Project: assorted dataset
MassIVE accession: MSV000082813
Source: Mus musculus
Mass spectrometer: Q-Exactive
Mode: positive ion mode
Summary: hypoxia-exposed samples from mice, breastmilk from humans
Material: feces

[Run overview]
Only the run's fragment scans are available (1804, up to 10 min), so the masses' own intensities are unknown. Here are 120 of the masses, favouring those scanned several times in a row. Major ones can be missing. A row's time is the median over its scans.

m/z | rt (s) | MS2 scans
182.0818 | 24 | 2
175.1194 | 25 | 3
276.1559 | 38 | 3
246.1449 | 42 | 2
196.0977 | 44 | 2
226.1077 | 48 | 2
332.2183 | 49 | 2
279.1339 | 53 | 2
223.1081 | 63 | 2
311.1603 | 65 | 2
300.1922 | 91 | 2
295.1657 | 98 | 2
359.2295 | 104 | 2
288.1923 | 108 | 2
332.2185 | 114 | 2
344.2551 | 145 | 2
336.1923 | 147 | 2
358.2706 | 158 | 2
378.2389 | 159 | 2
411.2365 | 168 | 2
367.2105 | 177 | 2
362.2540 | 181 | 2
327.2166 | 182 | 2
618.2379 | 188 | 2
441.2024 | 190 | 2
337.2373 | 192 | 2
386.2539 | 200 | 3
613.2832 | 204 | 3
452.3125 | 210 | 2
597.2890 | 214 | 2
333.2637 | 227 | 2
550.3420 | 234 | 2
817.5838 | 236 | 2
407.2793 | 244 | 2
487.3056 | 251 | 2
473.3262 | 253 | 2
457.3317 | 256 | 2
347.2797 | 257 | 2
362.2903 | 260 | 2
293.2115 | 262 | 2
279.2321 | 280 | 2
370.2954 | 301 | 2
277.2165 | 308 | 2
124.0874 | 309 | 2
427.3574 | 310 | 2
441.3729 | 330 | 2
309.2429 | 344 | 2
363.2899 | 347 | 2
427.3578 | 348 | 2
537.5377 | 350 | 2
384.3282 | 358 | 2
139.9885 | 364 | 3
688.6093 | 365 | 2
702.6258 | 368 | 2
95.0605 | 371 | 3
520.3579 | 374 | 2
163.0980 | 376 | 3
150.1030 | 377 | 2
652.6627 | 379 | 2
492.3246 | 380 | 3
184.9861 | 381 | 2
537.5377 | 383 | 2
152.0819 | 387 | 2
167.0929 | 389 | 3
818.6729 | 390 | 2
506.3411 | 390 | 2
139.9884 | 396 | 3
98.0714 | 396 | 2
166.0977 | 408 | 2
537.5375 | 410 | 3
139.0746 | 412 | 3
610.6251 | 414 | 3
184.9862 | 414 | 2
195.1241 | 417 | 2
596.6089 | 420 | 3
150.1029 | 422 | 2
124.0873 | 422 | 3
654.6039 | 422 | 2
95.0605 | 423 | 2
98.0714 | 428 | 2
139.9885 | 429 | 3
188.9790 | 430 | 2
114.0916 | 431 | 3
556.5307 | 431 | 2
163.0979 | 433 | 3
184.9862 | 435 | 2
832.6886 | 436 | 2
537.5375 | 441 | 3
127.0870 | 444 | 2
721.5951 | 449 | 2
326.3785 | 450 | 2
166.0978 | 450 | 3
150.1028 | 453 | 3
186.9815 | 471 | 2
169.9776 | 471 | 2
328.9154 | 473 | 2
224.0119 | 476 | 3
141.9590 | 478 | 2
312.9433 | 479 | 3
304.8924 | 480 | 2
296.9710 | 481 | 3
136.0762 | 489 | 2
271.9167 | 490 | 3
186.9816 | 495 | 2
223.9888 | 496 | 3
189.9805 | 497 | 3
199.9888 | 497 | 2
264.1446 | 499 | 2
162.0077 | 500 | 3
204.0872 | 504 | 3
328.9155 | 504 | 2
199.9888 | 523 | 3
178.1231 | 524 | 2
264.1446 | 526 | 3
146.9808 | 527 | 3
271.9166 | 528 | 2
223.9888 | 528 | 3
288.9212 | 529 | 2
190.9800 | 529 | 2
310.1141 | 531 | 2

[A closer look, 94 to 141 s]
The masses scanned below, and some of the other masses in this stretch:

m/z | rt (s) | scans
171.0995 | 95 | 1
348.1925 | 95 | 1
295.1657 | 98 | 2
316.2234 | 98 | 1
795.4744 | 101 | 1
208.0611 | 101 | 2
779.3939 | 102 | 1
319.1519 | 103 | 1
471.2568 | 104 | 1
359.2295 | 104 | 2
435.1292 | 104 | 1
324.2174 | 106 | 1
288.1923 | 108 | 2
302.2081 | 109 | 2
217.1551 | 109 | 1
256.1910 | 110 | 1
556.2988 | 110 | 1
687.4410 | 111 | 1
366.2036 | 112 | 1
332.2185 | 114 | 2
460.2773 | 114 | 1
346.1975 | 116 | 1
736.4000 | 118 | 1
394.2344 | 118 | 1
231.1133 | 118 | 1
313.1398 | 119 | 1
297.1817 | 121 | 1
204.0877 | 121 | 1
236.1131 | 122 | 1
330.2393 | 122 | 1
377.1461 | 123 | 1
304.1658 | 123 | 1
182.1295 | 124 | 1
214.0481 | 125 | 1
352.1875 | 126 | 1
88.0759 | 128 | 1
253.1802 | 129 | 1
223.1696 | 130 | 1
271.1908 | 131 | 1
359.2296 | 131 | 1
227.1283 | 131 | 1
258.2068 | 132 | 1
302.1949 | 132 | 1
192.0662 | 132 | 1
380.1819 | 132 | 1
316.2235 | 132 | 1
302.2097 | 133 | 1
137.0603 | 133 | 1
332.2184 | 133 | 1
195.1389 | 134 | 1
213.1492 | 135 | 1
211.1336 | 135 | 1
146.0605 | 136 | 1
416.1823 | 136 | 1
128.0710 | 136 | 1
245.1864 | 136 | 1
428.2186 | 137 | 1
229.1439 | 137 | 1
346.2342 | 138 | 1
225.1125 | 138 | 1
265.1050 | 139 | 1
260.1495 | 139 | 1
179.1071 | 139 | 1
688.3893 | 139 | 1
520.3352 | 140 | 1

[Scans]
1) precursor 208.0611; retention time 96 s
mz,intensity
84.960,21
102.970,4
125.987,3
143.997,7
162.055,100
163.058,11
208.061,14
Likely formula C10H9NO4 ([M+H]+, ion C10H10NO4+).
Peak formulas, by exact mass: 208.061 precursor | 162.055 C9H8NO2+

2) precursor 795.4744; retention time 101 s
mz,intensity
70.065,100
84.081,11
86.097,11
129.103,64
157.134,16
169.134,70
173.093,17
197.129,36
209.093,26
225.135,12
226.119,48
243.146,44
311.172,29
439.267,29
Likely formula C36H62N10O10 ([M+H]+, ion C36H63N10O10+).
Peak formulas, by exact mass: 243.146 C10H19N4O3+ | 226.119 C10H16N3O3+ | 225.135 C10H17N4O2+ | 209.093 C10H13N2O3+ | 197.129 C10H17N2O2+ | 173.093 C7H13N2O3+ | 169.134 C9H17N2O+ | 157.134 C8H17N2O+ | 129.103 C6H13N2O+ | 86.097 C5H12N+ | 84.081 C5H10N+ | 70.065 C4H8N+

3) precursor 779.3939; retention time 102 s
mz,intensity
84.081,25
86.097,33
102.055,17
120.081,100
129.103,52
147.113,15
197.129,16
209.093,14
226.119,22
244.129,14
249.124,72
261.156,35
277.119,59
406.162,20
Ion formula C35H55N8O12+; adduct and structure open.
Peak formulas, by exact mass: 277.119 C14H17N2O4+ | 261.156 C10H21N4O4+ | 249.124 C13H17N2O3+ | 244.129 C10H18N3O4+ | 226.119 C10H16N3O3+ | 209.093 C10H13N2O3+ | 197.129 C10H17N2O2+ | 147.113 C6H15N2O2+ | 129.103 C6H13N2O+ | 120.081 C8H10N+ | 102.055 C4H8NO2+ | 86.097 C5H12N+ | 84.081 C5H10N+

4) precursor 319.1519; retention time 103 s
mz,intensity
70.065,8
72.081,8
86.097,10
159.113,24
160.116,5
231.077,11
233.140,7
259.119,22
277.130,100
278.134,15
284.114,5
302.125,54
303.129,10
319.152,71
Best ion formula, uncertain: C14H19N6O3+.
Peak formulas, by exact mass: 319.152 precursor | 302.125 C14H16N5O3+ | 284.114 C14H14N5O2+ | 277.130 C13H17N4O3+ | 259.119 C13H15N4O2+ | 233.140 C12H17N4O+ | 231.077 C12H11N2O3+ | 159.113 C7H15N2O2+ | 86.097 C5H12N+ | 72.081 C4H10N+ | 70.065 C4H8N+

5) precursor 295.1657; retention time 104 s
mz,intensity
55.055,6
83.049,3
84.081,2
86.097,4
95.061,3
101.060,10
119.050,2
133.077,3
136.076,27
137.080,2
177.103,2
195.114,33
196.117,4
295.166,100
Ion formula C15H23N2O4+; adduct and structure open.
Peak formulas, by exact mass: 295.166 precursor | 195.114 C10H15N2O2+ | 177.103 C10H13N2O+ | 136.076 C8H10NO+ | 133.077 C8H9N2+ | 119.050 C8H7O+ | 101.060 C5H9O2+ | 95.061 C5H7N2+ | 86.097 C5H12N+ | 84.081 C5H10N+ | 83.049 C5H7O+ | 55.055 C4H7+

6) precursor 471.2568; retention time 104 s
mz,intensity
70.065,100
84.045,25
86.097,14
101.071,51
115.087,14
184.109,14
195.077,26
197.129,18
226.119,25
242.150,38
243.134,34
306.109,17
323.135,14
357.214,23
Likely formula C20H34N6O7 ([M+H]+, ion C20H35N6O7+).
Chance of each structure for C20H34N6O7 [M+H]+: CC(C)CC(NC(=O)C(CCC(N)=O)NC(=O)C1CCCN1C(=O)C(N)CC(N)=O)C(=O)O (in silico), p=0.09 | CCC(C)C(NC(=O)C(CCC(N)=O)NC(=O)C1CCCN1C(=O)C(N)CC(N)=O)C(=O)O (in silico), p=0.04 | something else, p=0.87
Peak formulas, by exact mass: 357.214 C16H29N4O5+ | 323.135 C14H19N4O5+ | 243.134 C11H19N2O4+ | 242.150 C11H20N3O3+ | 226.119 C10H16N3O3+ | 197.129 C10H17N2O2+ | 195.077 C9H11N2O3+ | 184.109 C8H14N3O2+ | 115.087 C5H11N2O+ | 101.071 C4H9N2O+ | 86.097 C5H12N+ | 84.045 C4H6NO+ | 70.065 C4H8N+

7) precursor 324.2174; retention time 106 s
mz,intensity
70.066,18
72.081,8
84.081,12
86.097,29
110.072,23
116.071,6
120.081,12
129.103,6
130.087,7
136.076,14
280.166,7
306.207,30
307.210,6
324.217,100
Likely formula C18H29NO4 ([M+H]+, ion C18H30NO4+).
Peak formulas, by exact mass: 324.217 precursor | 306.207 C18H28NO3+ | 136.076 C8H10NO+ | 130.087 C6H12NO2+ | 120.081 C8H10N+ | 116.071 C5H10NO2+ | 86.097 C5H12N+ | 84.081 C5H10N+ | 72.081 C4H10N+ | 70.066 C4H8N+

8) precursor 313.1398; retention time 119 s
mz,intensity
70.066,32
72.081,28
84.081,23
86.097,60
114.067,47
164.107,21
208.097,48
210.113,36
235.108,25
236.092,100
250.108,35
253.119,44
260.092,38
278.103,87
Best ion formula, uncertain: C14H21N2O6+.
Peak formulas, by exact mass: 278.103 C14H16NO5+ | 260.092 C14H14NO4+ | 253.119 C12H17N2O4+ | 250.108 C13H16NO4+ | 236.092 C12H14NO4+ | 235.108 C12H15N2O3+ | 210.113 C11H16NO3+ | 208.097 C11H14NO3+ | 164.107 C10H14NO+ | 86.097 C5H12N+ | 84.081 C5H10N+ | 72.081 C4H10N+ | 70.066 C4H8N+

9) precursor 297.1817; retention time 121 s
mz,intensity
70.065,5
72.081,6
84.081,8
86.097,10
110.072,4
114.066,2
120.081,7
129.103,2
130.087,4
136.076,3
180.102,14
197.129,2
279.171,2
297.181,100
Best ion formula, uncertain: C15H25N2O4+.
Peak formulas, by exact mass: 297.181 precursor | 279.171 C15H23N2O3+ | 197.129 C10H17N2O2+ | 180.102 C10H14NO2+ | 136.076 C8H10NO+ | 130.087 C6H12NO2+ | 129.103 C6H13N2O+ | 120.081 C8H10N+ | 86.097 C5H12N+ | 84.081 C5H10N+ | 72.081 C4H10N+ | 70.065 C4H8N+

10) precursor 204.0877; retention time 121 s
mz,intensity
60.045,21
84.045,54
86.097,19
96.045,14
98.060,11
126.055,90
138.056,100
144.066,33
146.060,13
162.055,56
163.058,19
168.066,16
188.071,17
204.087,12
Tentatively N-acetylglucosamine, CC(=O)NC1C(O)OC(CO)C(O)C1O or a related isomer (C8H15NO6, [M+H-H2O]+).
Chance of each structure for C8H15NO6 [M+H-H2O]+: N-acetylglucosamine, CC(=O)NC1C(O)OC(CO)C(O)C1O, p=0.10 | N-Acetyl-D-Mannosamine, CC(=O)NC(C=O)C(O)C(O)C(O)CO, p=0.03 | something else, p=0.87
Peak formulas, by exact mass: 204.087 precursor | 168.066 C8H10NO3+ | 144.066 C6H10NO3+ | 138.056 C7H8NO2+ | 126.055 C6H8NO2+ | 98.060 C5H8NO+ | 96.045 C5H6NO+ | 86.097 C5H12N+ | 84.045 C4H6NO+ | 60.045 C2H6NO+

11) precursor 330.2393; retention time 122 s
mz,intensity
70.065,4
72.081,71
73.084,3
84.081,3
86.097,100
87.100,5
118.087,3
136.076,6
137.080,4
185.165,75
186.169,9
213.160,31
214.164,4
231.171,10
Likely formula C16H31N3O4 ([M+H]+, ion C16H32N3O4+).
Chance of each structure for C16H31N3O4 [M+H]+: Leu-Val-Val, CC(C)CC(N)C(=O)NC(C(=O)NC(C(=O)O)C(C)C)C(C)C, p=0.11 | Ile-Val-Val, CCC(C)C(N)C(=O)NC(C(=O)NC(C(=O)O)C(C)C)C(C)C, p=0.05 | Val-Ile-Val, CCC(C)C(NC(=O)C(N)C(C)C)C(=O)NC(C(=O)O)C(C)C, p=0.05 | Val-Leu-Val, CC(C)CC(NC(=O)C(N)C(C)C)C(=O)NC(C(=O)O)C(C)C, p=0.03 | something else, p=0.76
Peak formulas, by exact mass: 231.171 C11H23N2O3+ | 213.160 C11H21N2O2+ | 185.165 C10H21N2O+ | 136.076 C8H10NO+ | 86.097 C5H12N+ | 72.081 C4H10N+

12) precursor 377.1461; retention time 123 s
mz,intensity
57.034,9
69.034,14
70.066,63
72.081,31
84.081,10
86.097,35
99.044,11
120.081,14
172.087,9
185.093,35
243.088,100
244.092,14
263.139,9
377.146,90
Likely Riboflavin, Cc1cc2nc3c(=O)[nH]c(=O)nc-3n(CC(O)C(O)C(O)CO)c2cc1C (C17H20N4O6, [M+H]+).
Chance of each structure for C17H20N4O6 [M+H]+: Riboflavin, Cc1cc2nc3c(=O)[nH]c(=O)nc-3n(CC(O)C(O)C(O)CO)c2cc1C, p=0.86 | something else, p=0.14
Peak formulas, by exact mass: 377.146 precursor | 263.139 C14H19N2O3+ | 243.088 C12H11N4O2+ (piece *n1c2nc(=O)[nH]c(=O)c-2nc2cc(C)c(C)cc21) | 185.093 C8H13N2O3+ | 172.087 C10H10N3+ | 120.081 C8H10N+ | 99.044 C5H7O2+ | 86.097 C5H12N+ | 84.081 C5H10N+ | 72.081 C4H10N+ | 70.066 C4H8N+ | 69.034 C4H5O+ | 57.034 C3H5O+

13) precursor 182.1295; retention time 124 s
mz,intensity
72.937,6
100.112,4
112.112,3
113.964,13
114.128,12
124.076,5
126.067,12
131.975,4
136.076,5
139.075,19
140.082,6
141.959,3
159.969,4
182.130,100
Best ion formula, uncertain: C9H16N3O+. This scan alone may not settle the call.
Peak formulas, by exact mass: 182.130 precursor | 140.082 C6H10N3O+ | 139.075 C6H9N3O+• | 136.076 C8H10NO+ | 126.067 C5H8N3O+ | 124.076 C7H10NO+ | 114.128 C7H16N+ | 112.112 C7H14N+ | 100.112 C6H14N+

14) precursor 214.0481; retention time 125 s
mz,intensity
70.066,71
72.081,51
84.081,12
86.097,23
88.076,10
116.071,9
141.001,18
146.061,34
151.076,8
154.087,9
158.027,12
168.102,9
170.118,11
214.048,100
Best ion formula, uncertain: C10H9NNaO3+.

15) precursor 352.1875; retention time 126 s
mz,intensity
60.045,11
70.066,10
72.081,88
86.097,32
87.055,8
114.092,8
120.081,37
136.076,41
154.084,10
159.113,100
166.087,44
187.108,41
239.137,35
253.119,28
Tentatively Val-Ser-Phe, CC(C)C(N)C(=O)NC(CO)C(=O)NC(Cc1ccccc1)C(=O)O or a related isomer (C17H25N3O5, [M+H]+). Likely class: Polypeptides.
Peak formulas, by exact mass: 253.119 C12H17N2O4+ | 187.108 C8H15N2O3+ | 166.087 C9H12NO2+ | 159.113 C7H15N2O2+ | 136.076 C8H10NO+ | 120.081 C8H10N+ | 114.092 C6H12NO+ | 87.055 C3H7N2O+ | 86.097 C5H12N+ | 72.081 C4H10N+ | 70.066 C4H8N+ | 60.045 C2H6NO+

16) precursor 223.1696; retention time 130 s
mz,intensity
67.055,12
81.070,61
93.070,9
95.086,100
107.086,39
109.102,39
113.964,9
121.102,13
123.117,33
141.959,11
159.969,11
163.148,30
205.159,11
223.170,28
Likely formula C14H22O2 ([M+H]+, ion C14H23O2+).
Peak formulas, by exact mass: 223.170 precursor | 205.159 C14H21O+ | 163.148 C12H19+ | 123.117 C9H15+ | 121.102 C9H13+ | 109.102 C8H13+ | 107.086 C8H11+ | 95.086 C7H11+ | 93.070 C7H9+ | 81.070 C6H9+ | 67.055 C5H7+

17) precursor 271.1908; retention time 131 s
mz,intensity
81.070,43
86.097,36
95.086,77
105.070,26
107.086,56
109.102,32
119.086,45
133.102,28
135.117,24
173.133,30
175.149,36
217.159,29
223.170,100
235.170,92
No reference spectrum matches. Formula: undetermined. Precursor loses 2 H2O to 235.170, 3 H2O to 217.159. Low-mass fragments fit 135.117 C10H15+, 109.102 C8H13+, 107.086 C8H11+, 95.086 C7H11+, 86.097 C5H12N+, 81.070 C6H9+. Possible markers: 86.097 (leucine or isoleucine immonium).

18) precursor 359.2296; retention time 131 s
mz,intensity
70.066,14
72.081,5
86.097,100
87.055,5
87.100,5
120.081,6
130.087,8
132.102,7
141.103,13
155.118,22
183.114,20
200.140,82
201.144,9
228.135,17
Tentatively Asn-Leu-Ile, CCC(C)C(NC(=O)C(CC(C)C)NC(=O)C(N)CC(N)=O)C(=O)O or a related isomer (C16H30N4O5, [M+H]+). Likely class: Polypeptides.
Peak formulas, by exact mass: 228.135 C10H18N3O3+ | 200.140 C9H18N3O2+ | 183.114 C9H15N2O2+ | 155.118 C8H15N2O+ | 141.103 C7H13N2O+ | 132.102 C6H14NO2+ | 130.087 C6H12NO2+ | 120.081 C8H10N+ | 87.055 C3H7N2O+ | 86.097 C5H12N+ | 72.081 C4H10N+ | 70.066 C4H8N+

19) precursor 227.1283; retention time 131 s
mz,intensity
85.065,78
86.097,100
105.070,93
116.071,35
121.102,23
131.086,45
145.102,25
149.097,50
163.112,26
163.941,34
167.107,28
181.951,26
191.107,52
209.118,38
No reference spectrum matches. Formula: undetermined. Precursor loses H2O to 209.118, 2 H2O to 191.107, C2H4O2 to 167.107, CH2O2 + H2O to 163.112. Low-mass fragments fit 163.112 C11H15O+, 149.097 C10H13O+, 121.102 C9H13+, 105.070 C8H9+, 86.097 C5H12N+, 85.065 C5H9O+. Possible markers: 86.097 (leucine or isoleucine immonium).

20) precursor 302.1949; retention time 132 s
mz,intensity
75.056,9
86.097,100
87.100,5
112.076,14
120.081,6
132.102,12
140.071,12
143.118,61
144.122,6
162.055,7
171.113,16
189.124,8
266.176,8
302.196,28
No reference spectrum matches. Formula: undetermined. Low-mass fragments fit 143.118 C7H15N2O+, 140.071 C7H10NO2+, 132.102 C6H14NO2+, 120.081 C8H10N+, 112.076 C6H10NO+, 86.097 C5H12N+, 75.056 C2H7N2O+. Possible markers: 86.097 (leucine or isoleucine immonium).

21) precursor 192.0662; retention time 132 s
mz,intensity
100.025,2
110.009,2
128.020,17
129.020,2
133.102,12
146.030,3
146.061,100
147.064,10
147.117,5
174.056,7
Tentatively 5-hydroxyindole-3-acetic acid, O=C(O)Cc1c[nH]c2ccc(O)cc12 (C10H9NO3, [M+H]+).
Chance of each structure for C10H9NO3 [M+H]+: 5-hydroxyindole-3-acetic acid, O=C(O)Cc1c[nH]c2ccc(O)cc12, p=0.55 | (2-oxo-2,3-dihydro-1H-indol-3-yl)acetic acid, O=C(O)CC1C(O)=Nc2ccccc21, p=0.07 | something else, p=0.38
Peak formulas, by exact mass: 174.056 C10H8NO2+ | 146.061 C9H8NO+

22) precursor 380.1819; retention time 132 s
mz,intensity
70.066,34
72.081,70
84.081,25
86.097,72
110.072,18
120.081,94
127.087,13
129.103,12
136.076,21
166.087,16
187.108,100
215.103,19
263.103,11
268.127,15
Tentatively Asp-Val-Phe, CC(C)C(NC(=O)C(N)CC(=O)O)C(=O)NC(Cc1ccccc1)C(=O)O or a related isomer (C18H25N3O6, [M+H]+).
Peak formulas, by exact mass: 263.103 C13H15N2O4+ | 215.103 C9H15N2O4+ | 187.108 C8H15N2O3+ | 166.087 C9H12NO2+ | 136.076 C8H10NO+ | 129.103 C6H13N2O+ | 127.087 C6H11N2O+ | 120.081 C8H10N+ | 110.072 C5H8N3+ | 86.097 C5H12N+ | 84.081 C5H10N+ | 72.081 C4H10N+ | 70.066 C4H8N+

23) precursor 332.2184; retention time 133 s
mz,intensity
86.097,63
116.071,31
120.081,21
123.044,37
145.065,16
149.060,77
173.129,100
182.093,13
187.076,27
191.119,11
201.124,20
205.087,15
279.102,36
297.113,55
Tentatively Ser-Ile-Ile, CCC(C)C(NC(=O)C(NC(=O)C(N)CO)C(C)CC)C(=O)O or a related isomer (C15H29N3O5, [M+H]+).
Chance of each structure for C15H29N3O5 [M+H]+: Ser-Ile-Ile, CCC(C)C(NC(=O)C(NC(=O)C(N)CO)C(C)CC)C(=O)O, p=0.08 | Ser-Leu-Leu, CC(C)CC(NC(=O)C(CC(C)C)NC(=O)C(N)CO)C(=O)O, p=0.04 | Ser-Ile-Leu, CCC(C)C(NC(=O)C(N)CO)C(=O)NC(CC(C)C)C(=O)O, p=0.03 | something else, p=0.85
Peak formulas, by exact mass: 201.124 C9H17N2O3+ | 182.093 C8H12N3O2+ | 173.129 C8H17N2O2+ | 149.060 C9H9O2+ | 145.065 C10H9O+ | 123.044 C7H7O2+ | 120.081 C8H10N+ | 116.071 C5H10NO2+ | 86.097 C5H12N+

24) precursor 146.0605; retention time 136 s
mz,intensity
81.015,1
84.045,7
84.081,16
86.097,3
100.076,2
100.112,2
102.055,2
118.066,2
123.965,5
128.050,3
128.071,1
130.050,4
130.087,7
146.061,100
Ion formula C9H8NO+; adduct and structure open. This scan alone may not settle the call.

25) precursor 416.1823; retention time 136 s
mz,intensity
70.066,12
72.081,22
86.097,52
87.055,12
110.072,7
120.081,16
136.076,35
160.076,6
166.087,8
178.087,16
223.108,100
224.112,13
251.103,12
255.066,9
Tentatively Tyr-Ser-Phe, NC(Cc1ccc(O)cc1)C(=O)NC(CO)C(=O)NC(Cc1ccccc1)C(=O)O or a related isomer (C21H25N3O6, [M+H]+).
Chance of each structure for C21H25N3O6 [M+H]+: Tyr-Ser-Phe, NC(Cc1ccc(O)cc1)C(=O)NC(CO)C(=O)NC(Cc1ccccc1)C(=O)O, p=0.23 | Ser-Tyr-Phe, NC(CO)C(=O)NC(Cc1ccc(O)cc1)C(=O)NC(Cc1ccccc1)C(=O)O, p=0.05 | something else, p=0.72
Peak formulas, by exact mass: 255.066 C15H11O4+ | 251.103 C12H15N2O4+ | 223.108 C11H15N2O3+ | 178.087 C10H12NO2+ | 166.087 C9H12NO2+ | 160.076 C10H10NO+ | 136.076 C8H10NO+ | 120.081 C8H10N+ | 110.072 C5H8N3+ | 87.055 C3H7N2O+ | 86.097 C5H12N+ | 72.081 C4H10N+ | 70.066 C4H8N+

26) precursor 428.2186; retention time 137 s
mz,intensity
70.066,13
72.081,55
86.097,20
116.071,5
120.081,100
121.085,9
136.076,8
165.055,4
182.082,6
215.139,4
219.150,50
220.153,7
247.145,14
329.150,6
Tentatively Val-Phe-Tyr, CC(C)C(N)C(=O)NC(Cc1ccccc1)C(=O)NC(Cc1ccc(O)cc1)C(=O)O or a related isomer (C23H29N3O5, [M+H]+).
Peak formulas, by exact mass: 329.150 C18H21N2O4+ | 247.145 C14H19N2O2+ | 219.150 C13H19N2O+ | 215.139 C10H19N2O3+ | 182.082 C9H12NO3+ | 136.076 C8H10NO+ | 120.081 C8H10N+ | 116.071 C5H10NO2+ | 86.097 C5H12N+ | 72.081 C4H10N+ | 70.066 C4H8N+

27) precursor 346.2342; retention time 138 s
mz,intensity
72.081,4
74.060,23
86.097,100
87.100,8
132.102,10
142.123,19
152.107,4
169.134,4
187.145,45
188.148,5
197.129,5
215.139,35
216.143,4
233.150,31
Likely formula C16H31N3O5 ([M+H]+, ion C16H32N3O5+).
Chance of each structure for C16H31N3O5 [M+H]+: Thr-Ile-Ile, CCC(C)C(NC(=O)C(NC(=O)C(N)C(C)O)C(C)CC)C(=O)O, p=0.13 | Thr-Ile-Leu, CCC(C)C(NC(=O)C(N)C(C)O)C(=O)NC(CC(C)C)C(=O)O, p=0.07 | Thr-Leu-Ile, CCC(C)C(NC(=O)C(CC(C)C)NC(=O)C(N)C(C)O)C(=O)O, p=0.05 | something else, p=0.75
Peak formulas, by exact mass: 233.150 C10H21N2O4+ | 215.139 C10H19N2O3+ | 197.129 C10H17N2O2+ | 187.145 C9H19N2O2+ | 142.123 C8H16NO+ | 132.102 C6H14NO2+ | 86.097 C5H12N+ | 74.060 C3H8NO+

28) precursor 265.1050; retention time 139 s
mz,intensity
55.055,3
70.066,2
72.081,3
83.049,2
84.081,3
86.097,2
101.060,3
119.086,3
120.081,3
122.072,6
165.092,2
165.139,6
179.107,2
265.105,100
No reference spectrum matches. Formula: undetermined. Low-mass fragments fit 122.072 C6H8N3+, 120.081 C8H10N+, 119.086 C9H11+, 101.060 C5H9O2+, 86.097 C5H12N+, 84.081 C5H10N+, 83.049 C5H7O+, 72.081 C4H10N+, 70.066 C4H8N+, 55.055 C4H7+. Possible markers: 120.081 (phenylalanine immonium), 86.097 (leucine or isoleucine immonium), 84.081 (lysine or pipecolate immonium).

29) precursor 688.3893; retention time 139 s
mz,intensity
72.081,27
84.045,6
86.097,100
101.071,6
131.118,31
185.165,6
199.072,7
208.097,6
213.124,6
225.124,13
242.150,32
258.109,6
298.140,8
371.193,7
Likely formula C30H53N7O11 ([M+H]+, ion C30H54N7O11+).
Peak formulas, by exact mass: 298.140 C13H20N3O5+ | 258.109 C10H16N3O5+ | 242.150 C11H20N3O3+ | 225.124 C11H17N2O3+ | 213.124 C10H17N2O3+ | 208.097 C11H14NO3+ | 199.072 C8H11N2O4+ | 185.165 C10H21N2O+ | 131.118 C6H15N2O+ | 101.071 C4H9N2O+ | 86.097 C5H12N+ | 84.045 C4H6NO+ | 72.081 C4H10N+

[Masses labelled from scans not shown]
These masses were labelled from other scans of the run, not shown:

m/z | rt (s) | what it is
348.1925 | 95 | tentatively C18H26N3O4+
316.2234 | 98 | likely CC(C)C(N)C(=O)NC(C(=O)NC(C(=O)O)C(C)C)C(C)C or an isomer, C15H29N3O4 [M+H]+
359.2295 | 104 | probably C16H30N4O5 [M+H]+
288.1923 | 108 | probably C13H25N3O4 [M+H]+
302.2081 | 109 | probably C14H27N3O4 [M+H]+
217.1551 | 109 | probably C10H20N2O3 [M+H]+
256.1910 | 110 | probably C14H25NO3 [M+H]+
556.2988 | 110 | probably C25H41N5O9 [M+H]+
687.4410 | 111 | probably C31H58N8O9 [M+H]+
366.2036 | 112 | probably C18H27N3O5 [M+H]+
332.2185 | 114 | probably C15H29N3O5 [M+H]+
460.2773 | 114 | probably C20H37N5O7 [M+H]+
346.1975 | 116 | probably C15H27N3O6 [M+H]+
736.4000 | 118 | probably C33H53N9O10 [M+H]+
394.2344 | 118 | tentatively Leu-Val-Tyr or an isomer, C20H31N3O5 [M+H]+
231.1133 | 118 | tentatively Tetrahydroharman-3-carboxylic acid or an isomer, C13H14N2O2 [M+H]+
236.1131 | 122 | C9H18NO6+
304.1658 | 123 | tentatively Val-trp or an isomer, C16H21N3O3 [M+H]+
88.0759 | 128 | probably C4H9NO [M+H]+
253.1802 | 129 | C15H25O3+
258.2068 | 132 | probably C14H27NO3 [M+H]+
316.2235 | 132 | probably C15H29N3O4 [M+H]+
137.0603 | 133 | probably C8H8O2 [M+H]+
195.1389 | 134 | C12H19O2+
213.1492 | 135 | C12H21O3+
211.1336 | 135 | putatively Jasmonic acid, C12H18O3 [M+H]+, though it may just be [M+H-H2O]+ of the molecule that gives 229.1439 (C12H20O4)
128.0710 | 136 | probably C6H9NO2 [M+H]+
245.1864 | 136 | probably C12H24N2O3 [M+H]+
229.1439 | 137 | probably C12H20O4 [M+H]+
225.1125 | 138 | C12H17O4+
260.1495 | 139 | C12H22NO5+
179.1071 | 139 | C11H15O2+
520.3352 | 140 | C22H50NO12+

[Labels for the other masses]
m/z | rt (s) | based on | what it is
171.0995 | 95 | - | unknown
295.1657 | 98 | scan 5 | C15H23N2O4+
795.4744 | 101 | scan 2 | probably C36H62N10O10 [M+H]+
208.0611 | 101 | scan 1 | probably C10H9NO4 [M+H]+
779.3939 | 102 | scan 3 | C35H55N8O12+
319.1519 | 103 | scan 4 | tentatively C14H19N6O3+
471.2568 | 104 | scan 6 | probably C20H34N6O7 [M+H]+
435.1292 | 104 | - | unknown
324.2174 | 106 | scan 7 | probably C18H29NO4 [M+H]+
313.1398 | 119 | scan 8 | tentatively C14H21N2O6+
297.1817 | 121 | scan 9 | tentatively C15H25N2O4+
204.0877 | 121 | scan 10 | tentatively N-acetylglucosamine or an isomer, C8H15NO6 [M+H-H2O]+
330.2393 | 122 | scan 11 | probably C16H31N3O4 [M+H]+
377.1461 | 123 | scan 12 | likely Riboflavin, C17H20N4O6 [M+H]+
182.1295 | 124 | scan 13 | tentatively C9H16N3O+
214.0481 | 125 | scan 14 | tentatively C10H9NNaO3+
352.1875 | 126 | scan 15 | tentatively Val-Ser-Phe or an isomer, C17H25N3O5 [M+H]+
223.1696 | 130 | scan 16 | probably C14H22O2 [M+H]+
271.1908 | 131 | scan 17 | unknown
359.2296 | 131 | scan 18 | tentatively Asn-Leu-Ile or an isomer, C16H30N4O5 [M+H]+
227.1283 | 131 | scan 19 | unknown
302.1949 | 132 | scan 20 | unknown
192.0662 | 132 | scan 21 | tentatively 5-hydroxyindole-3-acetic acid, C10H9NO3 [M+H]+
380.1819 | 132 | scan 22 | tentatively Asp-Val-Phe or an isomer, C18H25N3O6 [M+H]+
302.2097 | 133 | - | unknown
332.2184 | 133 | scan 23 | tentatively Ser-Ile-Ile or an isomer, C15H29N3O5 [M+H]+
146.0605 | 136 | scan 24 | probably C9H8NO+
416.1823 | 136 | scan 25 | tentatively Tyr-Ser-Phe or an isomer, C21H25N3O6 [M+H]+
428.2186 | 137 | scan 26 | tentatively Val-Phe-Tyr or an isomer, C23H29N3O5 [M+H]+
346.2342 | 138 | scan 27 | probably C16H31N3O5 [M+H]+
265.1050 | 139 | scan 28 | unknown
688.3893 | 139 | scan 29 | probably C30H53N7O11 [M+H]+